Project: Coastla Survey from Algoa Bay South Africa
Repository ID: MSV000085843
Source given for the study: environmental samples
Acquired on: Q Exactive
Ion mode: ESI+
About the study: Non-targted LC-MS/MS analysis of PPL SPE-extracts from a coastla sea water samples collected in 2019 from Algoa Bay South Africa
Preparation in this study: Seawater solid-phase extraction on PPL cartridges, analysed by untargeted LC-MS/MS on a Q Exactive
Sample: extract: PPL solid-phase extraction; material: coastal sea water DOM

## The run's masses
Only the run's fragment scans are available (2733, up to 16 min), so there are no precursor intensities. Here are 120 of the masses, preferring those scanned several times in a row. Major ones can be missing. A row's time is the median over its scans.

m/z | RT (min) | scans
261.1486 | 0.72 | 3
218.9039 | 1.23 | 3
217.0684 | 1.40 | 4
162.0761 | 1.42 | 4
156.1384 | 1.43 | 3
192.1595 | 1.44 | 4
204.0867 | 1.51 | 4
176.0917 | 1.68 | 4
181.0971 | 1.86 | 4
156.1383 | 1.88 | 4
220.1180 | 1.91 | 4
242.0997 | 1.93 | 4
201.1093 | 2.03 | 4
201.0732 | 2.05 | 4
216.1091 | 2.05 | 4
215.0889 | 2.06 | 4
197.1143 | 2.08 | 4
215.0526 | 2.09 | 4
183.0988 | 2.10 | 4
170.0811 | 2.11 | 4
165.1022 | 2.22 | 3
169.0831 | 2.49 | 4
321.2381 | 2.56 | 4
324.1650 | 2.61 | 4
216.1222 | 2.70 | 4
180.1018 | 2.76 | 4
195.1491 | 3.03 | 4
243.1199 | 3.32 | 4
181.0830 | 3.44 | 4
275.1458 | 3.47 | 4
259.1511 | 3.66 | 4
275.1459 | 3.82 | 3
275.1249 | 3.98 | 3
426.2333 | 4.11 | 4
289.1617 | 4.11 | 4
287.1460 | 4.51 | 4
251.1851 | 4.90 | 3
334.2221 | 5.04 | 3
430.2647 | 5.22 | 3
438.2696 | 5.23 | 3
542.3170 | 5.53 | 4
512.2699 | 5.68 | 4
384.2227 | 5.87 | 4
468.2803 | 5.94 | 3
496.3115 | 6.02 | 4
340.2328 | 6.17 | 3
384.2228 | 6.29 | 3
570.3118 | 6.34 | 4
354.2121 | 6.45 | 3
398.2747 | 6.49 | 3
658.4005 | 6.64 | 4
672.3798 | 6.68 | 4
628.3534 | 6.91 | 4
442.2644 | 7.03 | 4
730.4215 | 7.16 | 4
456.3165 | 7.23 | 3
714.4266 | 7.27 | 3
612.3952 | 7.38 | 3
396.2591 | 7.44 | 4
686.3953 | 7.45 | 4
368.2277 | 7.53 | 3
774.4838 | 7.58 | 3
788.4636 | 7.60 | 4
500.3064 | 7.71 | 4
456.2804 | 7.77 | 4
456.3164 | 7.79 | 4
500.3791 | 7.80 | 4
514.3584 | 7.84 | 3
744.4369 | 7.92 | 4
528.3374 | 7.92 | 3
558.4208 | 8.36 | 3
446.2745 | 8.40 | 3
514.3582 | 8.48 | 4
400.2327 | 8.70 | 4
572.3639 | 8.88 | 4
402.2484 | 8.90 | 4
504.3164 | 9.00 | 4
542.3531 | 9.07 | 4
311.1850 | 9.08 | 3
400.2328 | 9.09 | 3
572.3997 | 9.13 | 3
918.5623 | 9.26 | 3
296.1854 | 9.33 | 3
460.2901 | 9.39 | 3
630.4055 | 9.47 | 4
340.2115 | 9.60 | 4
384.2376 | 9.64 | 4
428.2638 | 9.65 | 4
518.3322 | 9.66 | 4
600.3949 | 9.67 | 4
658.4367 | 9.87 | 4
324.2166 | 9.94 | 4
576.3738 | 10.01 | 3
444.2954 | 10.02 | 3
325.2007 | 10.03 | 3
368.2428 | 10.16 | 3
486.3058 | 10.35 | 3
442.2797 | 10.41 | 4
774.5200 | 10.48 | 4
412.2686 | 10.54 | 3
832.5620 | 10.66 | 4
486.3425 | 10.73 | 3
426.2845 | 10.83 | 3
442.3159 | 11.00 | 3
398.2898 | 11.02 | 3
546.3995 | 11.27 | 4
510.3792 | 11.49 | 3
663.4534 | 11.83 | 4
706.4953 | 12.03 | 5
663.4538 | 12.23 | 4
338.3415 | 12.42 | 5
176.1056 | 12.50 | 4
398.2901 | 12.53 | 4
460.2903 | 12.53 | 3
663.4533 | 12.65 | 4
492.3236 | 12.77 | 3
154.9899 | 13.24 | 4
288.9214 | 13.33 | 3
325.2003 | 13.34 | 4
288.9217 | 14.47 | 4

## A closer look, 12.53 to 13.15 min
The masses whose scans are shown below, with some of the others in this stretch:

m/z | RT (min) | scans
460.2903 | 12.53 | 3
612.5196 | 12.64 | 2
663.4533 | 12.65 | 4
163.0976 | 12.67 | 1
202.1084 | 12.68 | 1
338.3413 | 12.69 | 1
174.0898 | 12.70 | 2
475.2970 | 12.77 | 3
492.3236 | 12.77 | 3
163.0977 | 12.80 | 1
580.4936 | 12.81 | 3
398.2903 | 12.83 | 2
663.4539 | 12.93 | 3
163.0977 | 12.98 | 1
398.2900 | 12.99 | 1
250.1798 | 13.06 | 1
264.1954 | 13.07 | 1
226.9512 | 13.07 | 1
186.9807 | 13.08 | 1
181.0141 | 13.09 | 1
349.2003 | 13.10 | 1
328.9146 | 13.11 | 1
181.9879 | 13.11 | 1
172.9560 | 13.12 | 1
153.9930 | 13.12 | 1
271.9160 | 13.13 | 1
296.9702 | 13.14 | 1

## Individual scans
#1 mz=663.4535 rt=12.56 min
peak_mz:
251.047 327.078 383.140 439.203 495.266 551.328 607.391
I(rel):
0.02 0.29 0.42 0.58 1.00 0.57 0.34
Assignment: Neutral formula C42H63O4P ([M+H]+); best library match Tris(2,4-di-tert-butylphenyl)phosphate, SMILES CC(C)(C)c1ccc(OP(=O)(Oc2ccc(C(C)(C)C)cc2C(C)(C)C)Oc2ccc(C(C)(C)C)cc2C(C)(C)C)c(C(C)(C)C)c1.
Peaks:
  383.140 = C22H24O4P+
  439.203 = C26H32O4P+
  495.266 = C30H40O4P+ (C12H24 lost)
  551.328 = C34H48O4P+ (C8H16 lost)
  607.391 = C38H56O4P+ (C4H8 lost)

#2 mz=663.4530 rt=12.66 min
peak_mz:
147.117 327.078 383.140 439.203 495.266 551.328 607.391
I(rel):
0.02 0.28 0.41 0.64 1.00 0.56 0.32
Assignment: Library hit: Tris(2,4-di-tert-butylphenyl)phosphate; C42H63O4P; [M+H]+; CC(C)(C)c1ccc(OP(=O)(Oc2ccc(C(C)(C)C)cc2C(C)(C)C)Oc2ccc(C(C)(C)C)cc2C(C)(C)C)c(C(C)(C)C)c1.
Peaks:
  383.140 = C22H24O4P+
  439.203 = C26H32O4P+
  495.266 = C30H40O4P+ (C12H24 lost)
  551.328 = C34H48O4P+ (C8H16 lost)
  607.391 = C38H56O4P+ (C4H8 lost)

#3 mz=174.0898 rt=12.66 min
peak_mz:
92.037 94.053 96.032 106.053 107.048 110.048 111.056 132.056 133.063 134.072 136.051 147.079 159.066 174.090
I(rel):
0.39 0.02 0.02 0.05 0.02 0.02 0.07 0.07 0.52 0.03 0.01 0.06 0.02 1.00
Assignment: Losses from the precursor: HCN to 147.079. By mass alone: 134.072 C7H8N3+, 132.056 C7H6N3+.

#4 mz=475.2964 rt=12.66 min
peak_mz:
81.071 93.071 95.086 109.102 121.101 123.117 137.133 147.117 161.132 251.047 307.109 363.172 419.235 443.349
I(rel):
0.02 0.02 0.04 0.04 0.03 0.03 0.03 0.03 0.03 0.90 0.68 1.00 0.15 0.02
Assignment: Tentatively bis(2,4-ditert-butylphenyl) hydrogen phosphate, CC(C)(C)c1ccc(OP(=O)(O)Oc2ccc(C(C)(C)C)cc2C(C)(C)C)c(C(C)(C)C)c1 (C28H43O4P, [M+H]+). Confidence 0.58. Likely class: Organic phosphoric acids and derivatives.
Candidates for C28H43O4P [M+H]+, with the chance of each:
  bis(2,4-ditert-butylphenyl) hydrogen phosphate, CC(C)(C)c1ccc(OP(=O)(O)Oc2ccc(C(C)(C)C)cc2C(C)(C)C)c(C(C)(C)C)c1 0.58
  other 0.42
Peaks:
  95.086 = C7H11+
  109.102 = C8H13+
  251.047 = C12H12O4P+
  307.109 = C16H20O4P+ (C12H24 lost)
  363.172 = C20H28O4P+ (C8H16 lost)
  419.235 = C24H36O4P+ (C4H8 lost)

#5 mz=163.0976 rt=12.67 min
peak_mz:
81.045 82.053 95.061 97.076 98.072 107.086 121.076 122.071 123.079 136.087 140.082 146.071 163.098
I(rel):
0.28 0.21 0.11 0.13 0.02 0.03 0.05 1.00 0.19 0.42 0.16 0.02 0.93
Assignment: The ion is C8H11N4+. Confidence 1.00.
Peaks:
  81.045 = C4H5N2+ (C4H6N2 lost)
  95.061 = C5H7N2+ (C3H4N2 lost)
  97.076 = C5H9N2+ (C3H2N2 lost)
  121.076 = C7H9N2+ (CH2N2 lost)
  122.071 = C6H8N3+ (C2H3N lost)
  123.079 = C6H9N3+•
  136.087 = C7H10N3+ (HCN lost)
  163.098 = C8H11N4+ (precursor)

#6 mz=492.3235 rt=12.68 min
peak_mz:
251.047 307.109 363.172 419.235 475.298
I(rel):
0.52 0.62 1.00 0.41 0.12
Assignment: Elutes with scan 4, and together they fit one molecule, C28H43O4P, as [M+H]+ there and [M+NH4]+ here. Tentatively bis(2,4-ditert-butylphenyl) hydrogen phosphate, CC(C)(C)c1ccc(OP(=O)(O)Oc2ccc(C(C)(C)C)cc2C(C)(C)C)c(C(C)(C)C)c1 (C28H43O4P, [M+NH4]+). Confidence 0.63. Likely class: Organic phosphoric acids and derivatives.
Candidates for C28H43O4P [M+NH4]+, with the chance of each:
  bis(2,4-ditert-butylphenyl) hydrogen phosphate, CC(C)(C)c1ccc(OP(=O)(O)Oc2ccc(C(C)(C)C)cc2C(C)(C)C)c(C(C)(C)C)c1 0.63
  bis(2,6-ditert-butylphenyl) hydrogen phosphate, CC(C)(C)c1cccc(C(C)(C)C)c1OP(=O)(O)Oc1c(C(C)(C)C)cccc1C(C)(C)C 0.04
  bis(3,5-ditert-butylphenyl) hydrogen phosphate, CC(C)(C)c1cc(OP(=O)(O)Oc2cc(C(C)(C)C)cc(C(C)(C)C)c2)cc(C(C)(C)C)c1 0.03
  other 0.30
Peaks:
  251.047 = C12H12O4P+
  307.109 = C16H20O4P+ (C12H27N lost)
  363.172 = C20H28O4P+ (C8H19N lost)
  419.235 = C24H36O4P+ (C4H11N lost)
  475.298 = C28H44O4P+ (NH3 lost)

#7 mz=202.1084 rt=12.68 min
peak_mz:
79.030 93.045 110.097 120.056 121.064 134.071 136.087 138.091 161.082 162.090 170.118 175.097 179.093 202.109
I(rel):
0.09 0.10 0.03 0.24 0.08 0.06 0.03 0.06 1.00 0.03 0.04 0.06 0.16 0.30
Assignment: The ion is C10H12N5+. Confidence 0.99.
Peaks:
  79.030 = C4H3N2+ (C6H9N3 lost)
  93.045 = C5H5N2+ (C5H7N3 lost)
  120.056 = C6H6N3+ (C4H6N2 lost)
  134.071 = C7H8N3+ (C3H4N2 lost)
  161.082 = C8H9N4+ (C2H3N lost)
  175.097 = C9H11N4+ (HCN lost)
  202.109 = C10H12N5+ (precursor)

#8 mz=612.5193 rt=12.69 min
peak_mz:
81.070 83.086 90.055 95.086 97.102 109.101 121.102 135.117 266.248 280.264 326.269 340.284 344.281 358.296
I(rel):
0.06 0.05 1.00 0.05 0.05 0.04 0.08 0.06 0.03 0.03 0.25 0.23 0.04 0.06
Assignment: Best ion formula, uncertain: C36H70NO6+. Confidence 0.82.
Peaks:
  81.070 = C6H9+
  83.086 = C6H11+
  90.055 = C3H8NO2+
  95.086 = C7H11+
  97.102 = C7H13+
  109.101 = C8H13+
  121.102 = C9H13+
  135.117 = C10H15+
  326.269 = C19H36NO3+
  340.284 = C20H38NO3+
  358.296 = C20H40NO4+

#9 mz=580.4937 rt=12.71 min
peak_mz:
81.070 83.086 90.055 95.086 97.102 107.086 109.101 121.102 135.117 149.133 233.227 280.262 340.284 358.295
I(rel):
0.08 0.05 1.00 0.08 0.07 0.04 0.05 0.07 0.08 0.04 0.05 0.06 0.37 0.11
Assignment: Likely formula C35H65NO5 ([M+H]+, ion C35H66NO5+). Confidence 0.99. Likely class: Carboxylic acids and derivatives.
Candidates for C35H65NO5 [M+H]+, with the chance of each:
  COC(=O)CNC(=O)CC(CCCCCCCCCCCC(C)C)OC(=O)CCC=CCCCCCCCC(C)C 0.46
  other 0.54
Peaks:
  81.070 = C6H9+
  83.086 = C6H11+
  90.055 = C3H8NO2+
  95.086 = C7H11+
  97.102 = C7H13+
  109.101 = C8H13+
  121.102 = C9H13+
  135.117 = C10H15+
  149.133 = C11H17+
  233.227 = C17H29+
  340.284 = C20H38NO3+
  358.295 = C20H40NO4+

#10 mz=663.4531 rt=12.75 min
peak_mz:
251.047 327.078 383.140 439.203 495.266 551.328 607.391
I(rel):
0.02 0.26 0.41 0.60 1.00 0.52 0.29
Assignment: Putatively Tris(2,4-di-tert-butylphenyl)phosphate (C42H63O4P, [M+H]+): CC(C)(C)c1ccc(OP(=O)(Oc2ccc(C(C)(C)C)cc2C(C)(C)C)Oc2ccc(C(C)(C)C)cc2C(C)(C)C)c(C(C)(C)C)c1.
Peaks:
  383.140 = C22H24O4P+
  439.203 = C26H32O4P+
  495.266 = C30H40O4P+ (C12H24 lost)
  551.328 = C34H48O4P+ (C8H16 lost)
  607.391 = C38H56O4P+ (C4H8 lost)

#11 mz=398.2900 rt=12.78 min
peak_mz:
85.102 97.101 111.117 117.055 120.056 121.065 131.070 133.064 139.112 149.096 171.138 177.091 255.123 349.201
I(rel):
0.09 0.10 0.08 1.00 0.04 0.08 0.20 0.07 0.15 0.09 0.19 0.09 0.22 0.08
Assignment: Likely formula C22H36O5 ([M+NH4]+, ion C22H40NO5+). Confidence 0.95.
Peaks:
  85.102 = C6H13+
  97.101 = C7H13+
  111.117 = C8H15+
  117.055 = C5H9O3+
  121.065 = C8H9O+
  131.070 = C6H11O3+
  133.064 = C9H9O+
  139.112 = C9H15O+
  149.096 = C10H13O+
  171.138 = C10H19O2+
  177.091 = C11H13O2+
  255.123 = C13H19O5+ (C9H21N lost)

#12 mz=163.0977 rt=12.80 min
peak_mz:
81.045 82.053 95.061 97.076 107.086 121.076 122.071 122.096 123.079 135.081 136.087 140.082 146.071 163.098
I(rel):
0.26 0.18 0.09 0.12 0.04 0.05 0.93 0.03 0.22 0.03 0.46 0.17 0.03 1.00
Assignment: The ion is C8H11N4+. Confidence 1.00.
Peaks:
  81.045 = C4H5N2+ (C4H6N2 lost)
  95.061 = C5H7N2+ (C3H4N2 lost)
  97.076 = C5H9N2+ (C3H2N2 lost)
  121.076 = C7H9N2+ (CH2N2 lost)
  122.071 = C6H8N3+ (C2H3N lost)
  123.079 = C6H9N3+•
  136.087 = C7H10N3+ (HCN lost)
  163.098 = C8H11N4+ (precursor)

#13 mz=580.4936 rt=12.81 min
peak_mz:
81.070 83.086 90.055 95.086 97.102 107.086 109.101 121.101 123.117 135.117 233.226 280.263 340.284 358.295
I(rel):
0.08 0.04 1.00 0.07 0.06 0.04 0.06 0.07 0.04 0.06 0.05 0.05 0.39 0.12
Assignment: Likely formula C35H65NO5 ([M+H]+, ion C35H66NO5+). Confidence 0.99.
Candidates for C35H65NO5 [M+H]+, with the chance of each:
  COC(=O)CNC(=O)CC(CCCCCCCCCCCC(C)C)OC(=O)CCC=CCCCCCCCC(C)C 0.46
  other 0.54
Peaks:
  81.070 = C6H9+
  83.086 = C6H11+
  90.055 = C3H8NO2+
  95.086 = C7H11+
  97.102 = C7H13+
  109.101 = C8H13+
  121.101 = C9H13+
  135.117 = C10H15+
  233.226 = C17H29+
  280.263 = C18H34NO+
  340.284 = C20H38NO3+
  358.295 = C20H40NO4+

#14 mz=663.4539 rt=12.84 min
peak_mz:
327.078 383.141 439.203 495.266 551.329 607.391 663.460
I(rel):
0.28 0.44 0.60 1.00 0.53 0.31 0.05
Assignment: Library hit: Tris(2,4-di-tert-butylphenyl)phosphate; C42H63O4P; [M+H]+; CC(C)(C)c1ccc(OP(=O)(Oc2ccc(C(C)(C)C)cc2C(C)(C)C)Oc2ccc(C(C)(C)C)cc2C(C)(C)C)c(C(C)(C)C)c1.
Peaks:
  383.141 = C22H24O4P+
  439.203 = C26H32O4P+
  495.266 = C30H40O4P+ (C12H24 lost)
  551.329 = C34H48O4P+ (C8H16 lost)
  607.391 = C38H56O4P+ (C4H8 lost)
  663.460 = C42H64O4P+ (precursor)

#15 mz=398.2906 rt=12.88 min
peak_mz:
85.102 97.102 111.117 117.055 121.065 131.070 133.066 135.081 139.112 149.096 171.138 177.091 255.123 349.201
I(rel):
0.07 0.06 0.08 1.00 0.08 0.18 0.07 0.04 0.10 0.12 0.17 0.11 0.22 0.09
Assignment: Likely formula C22H36O5 ([M+NH4]+, ion C22H40NO5+). Confidence 0.94.
Peaks:
  85.102 = C6H13+
  97.102 = C7H13+
  111.117 = C8H15+
  117.055 = C5H9O3+
  121.065 = C8H9O+
  131.070 = C6H11O3+
  133.066 = C9H9O+
  135.081 = C9H11O+
  139.112 = C9H15O+
  149.096 = C10H13O+
  171.138 = C10H19O2+
  177.091 = C11H13O2+
  255.123 = C13H19O5+ (C9H21N lost)

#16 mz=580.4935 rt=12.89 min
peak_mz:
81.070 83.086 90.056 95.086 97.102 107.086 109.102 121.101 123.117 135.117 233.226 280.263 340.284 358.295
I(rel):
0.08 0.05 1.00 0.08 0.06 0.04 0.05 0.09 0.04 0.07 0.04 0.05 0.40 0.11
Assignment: Likely formula C35H65NO5 ([M+H]+, ion C35H66NO5+). Confidence 0.99. Likely class: Carboxylic acids and derivatives.
Candidates for C35H65NO5 [M+H]+, with the chance of each:
  COC(=O)CNC(=O)CC(CCCCCCCCCCCC(C)C)OC(=O)CCC=CCCCCCCCC(C)C 0.46
  other 0.54
Peaks:
  81.070 = C6H9+
  83.086 = C6H11+
  90.056 = C3H8NO2+
  95.086 = C7H11+
  97.102 = C7H13+
  107.086 = C8H11+
  109.102 = C8H13+
  121.101 = C9H13+
  135.117 = C10H15+
  233.226 = C17H29+
  280.263 = C18H34NO+
  340.284 = C20H38NO3+
  358.295 = C20H40NO4+

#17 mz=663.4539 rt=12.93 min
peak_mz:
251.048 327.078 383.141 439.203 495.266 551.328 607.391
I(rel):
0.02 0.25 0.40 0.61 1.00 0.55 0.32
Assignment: Putatively Tris(2,4-di-tert-butylphenyl)phosphate (C42H63O4P, [M+H]+): CC(C)(C)c1ccc(OP(=O)(Oc2ccc(C(C)(C)C)cc2C(C)(C)C)Oc2ccc(C(C)(C)C)cc2C(C)(C)C)c(C(C)(C)C)c1. Class: Organic acids and derivatives > Organic phosphoric acids and derivatives.
Peaks:
  383.141 = C22H24O4P+
  439.203 = C26H32O4P+
  495.266 = C30H40O4P+ (C12H24 lost)
  551.328 = C34H48O4P+ (C8H16 lost)
  607.391 = C38H56O4P+ (C4H8 lost)

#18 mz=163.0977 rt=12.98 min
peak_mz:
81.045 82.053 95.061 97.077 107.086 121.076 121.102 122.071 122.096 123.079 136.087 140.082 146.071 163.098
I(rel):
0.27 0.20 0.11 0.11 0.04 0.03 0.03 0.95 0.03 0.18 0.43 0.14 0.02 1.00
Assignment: The ion is C8H11N4+. Confidence 1.00.
Peaks:
  81.045 = C4H5N2+ (C4H6N2 lost)
  95.061 = C5H7N2+ (C3H4N2 lost)
  97.077 = C5H9N2+ (C3H2N2 lost)
  122.071 = C6H8N3+ (C2H3N lost)
  123.079 = C6H9N3+•
  136.087 = C7H10N3+ (HCN lost)
  163.098 = C8H11N4+ (precursor)

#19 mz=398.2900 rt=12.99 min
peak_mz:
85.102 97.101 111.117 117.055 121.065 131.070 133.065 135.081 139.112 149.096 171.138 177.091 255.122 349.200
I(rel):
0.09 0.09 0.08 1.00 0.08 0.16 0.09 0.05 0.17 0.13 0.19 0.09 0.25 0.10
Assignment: Likely formula C22H36O5 ([M+NH4]+, ion C22H40NO5+). Confidence 0.94.
Peaks:
  85.102 = C6H13+
  97.101 = C7H13+
  111.117 = C8H15+
  117.055 = C5H9O3+
  121.065 = C8H9O+
  131.070 = C6H11O3+
  133.065 = C9H9O+
  135.081 = C9H11O+
  139.112 = C9H15O+
  149.096 = C10H13O+
  171.138 = C10H19O2+
  177.091 = C11H13O2+
  255.122 = C13H19O5+ (C9H21N lost)

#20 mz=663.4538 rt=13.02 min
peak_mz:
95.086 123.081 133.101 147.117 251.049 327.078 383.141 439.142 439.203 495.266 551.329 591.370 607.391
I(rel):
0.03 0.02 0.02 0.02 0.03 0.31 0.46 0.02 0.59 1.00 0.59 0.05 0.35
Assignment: [M+H]+ of C42H63O4P. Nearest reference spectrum Tris(2,4-di-tert-butylphenyl)phosphate, CC(C)(C)c1ccc(OP(=O)(Oc2ccc(C(C)(C)C)cc2C(C)(C)C)Oc2ccc(C(C)(C)C)cc2C(C)(C)C)c(C(C)(C)C)c1; the fit is partial, so an isomer is as likely.
Peaks:
  383.141 = C22H24O4P+
  439.203 = C26H32O4P+
  495.266 = C30H40O4P+ (C12H24 lost)
  551.329 = C34H48O4P+ (C8H16 lost)
  607.391 = C38H56O4P+ (C4H8 lost)

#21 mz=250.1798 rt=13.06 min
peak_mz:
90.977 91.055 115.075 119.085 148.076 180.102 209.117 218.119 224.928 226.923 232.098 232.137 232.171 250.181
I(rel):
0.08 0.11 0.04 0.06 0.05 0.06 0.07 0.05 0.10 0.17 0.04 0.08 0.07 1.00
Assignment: Best ion formula, uncertain: C15H24NO2+.

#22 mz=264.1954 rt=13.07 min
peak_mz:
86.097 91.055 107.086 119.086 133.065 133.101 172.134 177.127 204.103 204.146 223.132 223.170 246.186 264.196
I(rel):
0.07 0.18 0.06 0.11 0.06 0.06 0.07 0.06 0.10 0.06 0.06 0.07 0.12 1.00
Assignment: The ion is C16H26NO2+. Confidence 0.97.
Peaks:
  86.097 = C5H12N+ (C11H14O2 lost)
  91.055 = C7H7+ (C9H19NO2 lost)
  107.086 = C8H11+ (C8H15NO2 lost)
  119.086 = C9H11+ (C7H15NO2 lost)
  133.065 = C9H9O+ (C7H17NO lost)
  133.101 = C10H13+ (C6H13NO2 lost)
  172.134 = C9H18NO2+ (C7H8 lost)
  177.127 = C12H17O+ (C4H9NO lost)
  223.170 = C14H23O2+ (C2H3N lost)
  246.186 = C16H24NO+ (H2O lost)
  264.196 = C16H26NO2+ (precursor)

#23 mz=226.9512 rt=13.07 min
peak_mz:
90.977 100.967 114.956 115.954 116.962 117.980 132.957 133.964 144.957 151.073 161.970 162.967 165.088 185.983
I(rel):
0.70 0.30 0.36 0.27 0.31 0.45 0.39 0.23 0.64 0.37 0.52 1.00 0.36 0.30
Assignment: Likely salt cluster ion. Confidence 0.80.

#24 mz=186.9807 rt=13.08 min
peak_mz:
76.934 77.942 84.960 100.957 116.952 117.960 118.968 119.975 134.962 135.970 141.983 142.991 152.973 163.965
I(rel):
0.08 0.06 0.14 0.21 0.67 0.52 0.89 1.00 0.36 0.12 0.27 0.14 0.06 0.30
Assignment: Likely inorganic or metal-containing ion. Confidence 0.80.

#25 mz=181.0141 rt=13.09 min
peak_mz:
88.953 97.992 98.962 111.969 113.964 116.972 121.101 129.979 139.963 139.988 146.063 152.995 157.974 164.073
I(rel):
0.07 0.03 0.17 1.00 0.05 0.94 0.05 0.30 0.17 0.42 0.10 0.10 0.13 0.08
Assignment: Likely inorganic or metal-containing ion. Confidence 0.80.

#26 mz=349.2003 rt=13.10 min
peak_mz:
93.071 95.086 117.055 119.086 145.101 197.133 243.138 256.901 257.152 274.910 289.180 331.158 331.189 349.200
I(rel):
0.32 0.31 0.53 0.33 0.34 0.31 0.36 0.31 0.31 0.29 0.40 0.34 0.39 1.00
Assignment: Likely formula C20H28O5 ([M+H]+, ion C20H29O5+). Confidence 0.83.
Peaks:
  93.071 = C7H9+
  95.086 = C7H11+
  117.055 = C5H9O3+
  119.086 = C9H11+
  145.101 = C11H13+
  197.133 = C15H17+ (C5H12O5 lost)
  243.138 = C16H19O2+ (C4H10O3 lost)
  289.180 = C18H25O3+ (C2H4O2 lost)
  349.200 = C20H29O5+ (precursor)

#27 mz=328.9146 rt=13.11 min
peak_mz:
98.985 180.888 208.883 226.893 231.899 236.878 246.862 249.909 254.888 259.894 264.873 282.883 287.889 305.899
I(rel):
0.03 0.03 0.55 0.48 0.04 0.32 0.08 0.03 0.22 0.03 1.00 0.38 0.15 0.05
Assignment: Likely inorganic or metal-containing ion. Confidence 0.80.

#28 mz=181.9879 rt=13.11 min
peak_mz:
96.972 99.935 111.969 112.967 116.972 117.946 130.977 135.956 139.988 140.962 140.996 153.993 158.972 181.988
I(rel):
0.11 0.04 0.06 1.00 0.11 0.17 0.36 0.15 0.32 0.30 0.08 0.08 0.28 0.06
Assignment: Likely inorganic or metal-containing ion. Confidence 0.80.

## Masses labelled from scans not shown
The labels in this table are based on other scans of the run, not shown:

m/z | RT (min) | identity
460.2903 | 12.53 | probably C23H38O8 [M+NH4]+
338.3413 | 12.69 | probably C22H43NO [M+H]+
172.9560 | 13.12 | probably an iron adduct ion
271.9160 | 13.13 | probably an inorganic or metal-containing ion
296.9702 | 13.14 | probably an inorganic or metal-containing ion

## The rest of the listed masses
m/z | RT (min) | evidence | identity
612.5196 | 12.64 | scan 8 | tentatively C36H70NO6+
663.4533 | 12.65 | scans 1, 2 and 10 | putatively Tris(2,4-di-tert-butylphenyl)phosphate, C42H63O4P [M+H]+, usually a lab contaminant
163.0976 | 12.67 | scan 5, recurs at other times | C8H11N4+ (perhaps background, or a peak's tail)
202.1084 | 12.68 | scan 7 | C10H12N5+
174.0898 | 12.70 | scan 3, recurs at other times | unlabelled (perhaps background, or a peak's tail)
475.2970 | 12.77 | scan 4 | tentatively bis(2,4-ditert-butylphenyl) hydrogen phosphate, C28H43O4P [M+H]+, usually a lab contaminant
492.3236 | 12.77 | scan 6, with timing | probably [M+NH4]+ of the molecule that gives 475.2970 (C28H43O4P), usually a lab contaminant
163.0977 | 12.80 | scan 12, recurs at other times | C8H11N4+ (perhaps background, or a peak's tail)
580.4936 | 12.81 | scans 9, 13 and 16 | probably C35H65NO5 [M+H]+
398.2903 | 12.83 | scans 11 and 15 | probably C22H36O5 [M+NH4]+
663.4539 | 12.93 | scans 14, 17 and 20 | putatively Tris(2,4-di-tert-butylphenyl)phosphate, C42H63O4P [M+H]+, usually a lab contaminant
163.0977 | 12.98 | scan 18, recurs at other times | C8H11N4+ (perhaps background, or a peak's tail)
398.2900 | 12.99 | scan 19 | probably C22H36O5 [M+NH4]+
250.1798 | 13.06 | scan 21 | tentatively C15H24NO2+
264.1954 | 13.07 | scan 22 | C16H26NO2+
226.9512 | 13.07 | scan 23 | probably a salt cluster ion
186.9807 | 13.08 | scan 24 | probably an inorganic or metal-containing ion
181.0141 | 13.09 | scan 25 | probably an inorganic or metal-containing ion
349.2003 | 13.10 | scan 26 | probably C20H28O5 [M+H]+
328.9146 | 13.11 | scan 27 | probably an inorganic or metal-containing ion
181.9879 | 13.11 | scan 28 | probably an inorganic or metal-containing ion
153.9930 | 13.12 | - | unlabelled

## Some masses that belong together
- At 12.77 min, 2 masses probably come from one molecule, tentatively bis(2,4-ditert-butylphenyl) hydrogen phosphate (C28H43O4P), usually a lab contaminant: 475.2970 [M+H]+ and 492.3236 [M+NH4]+.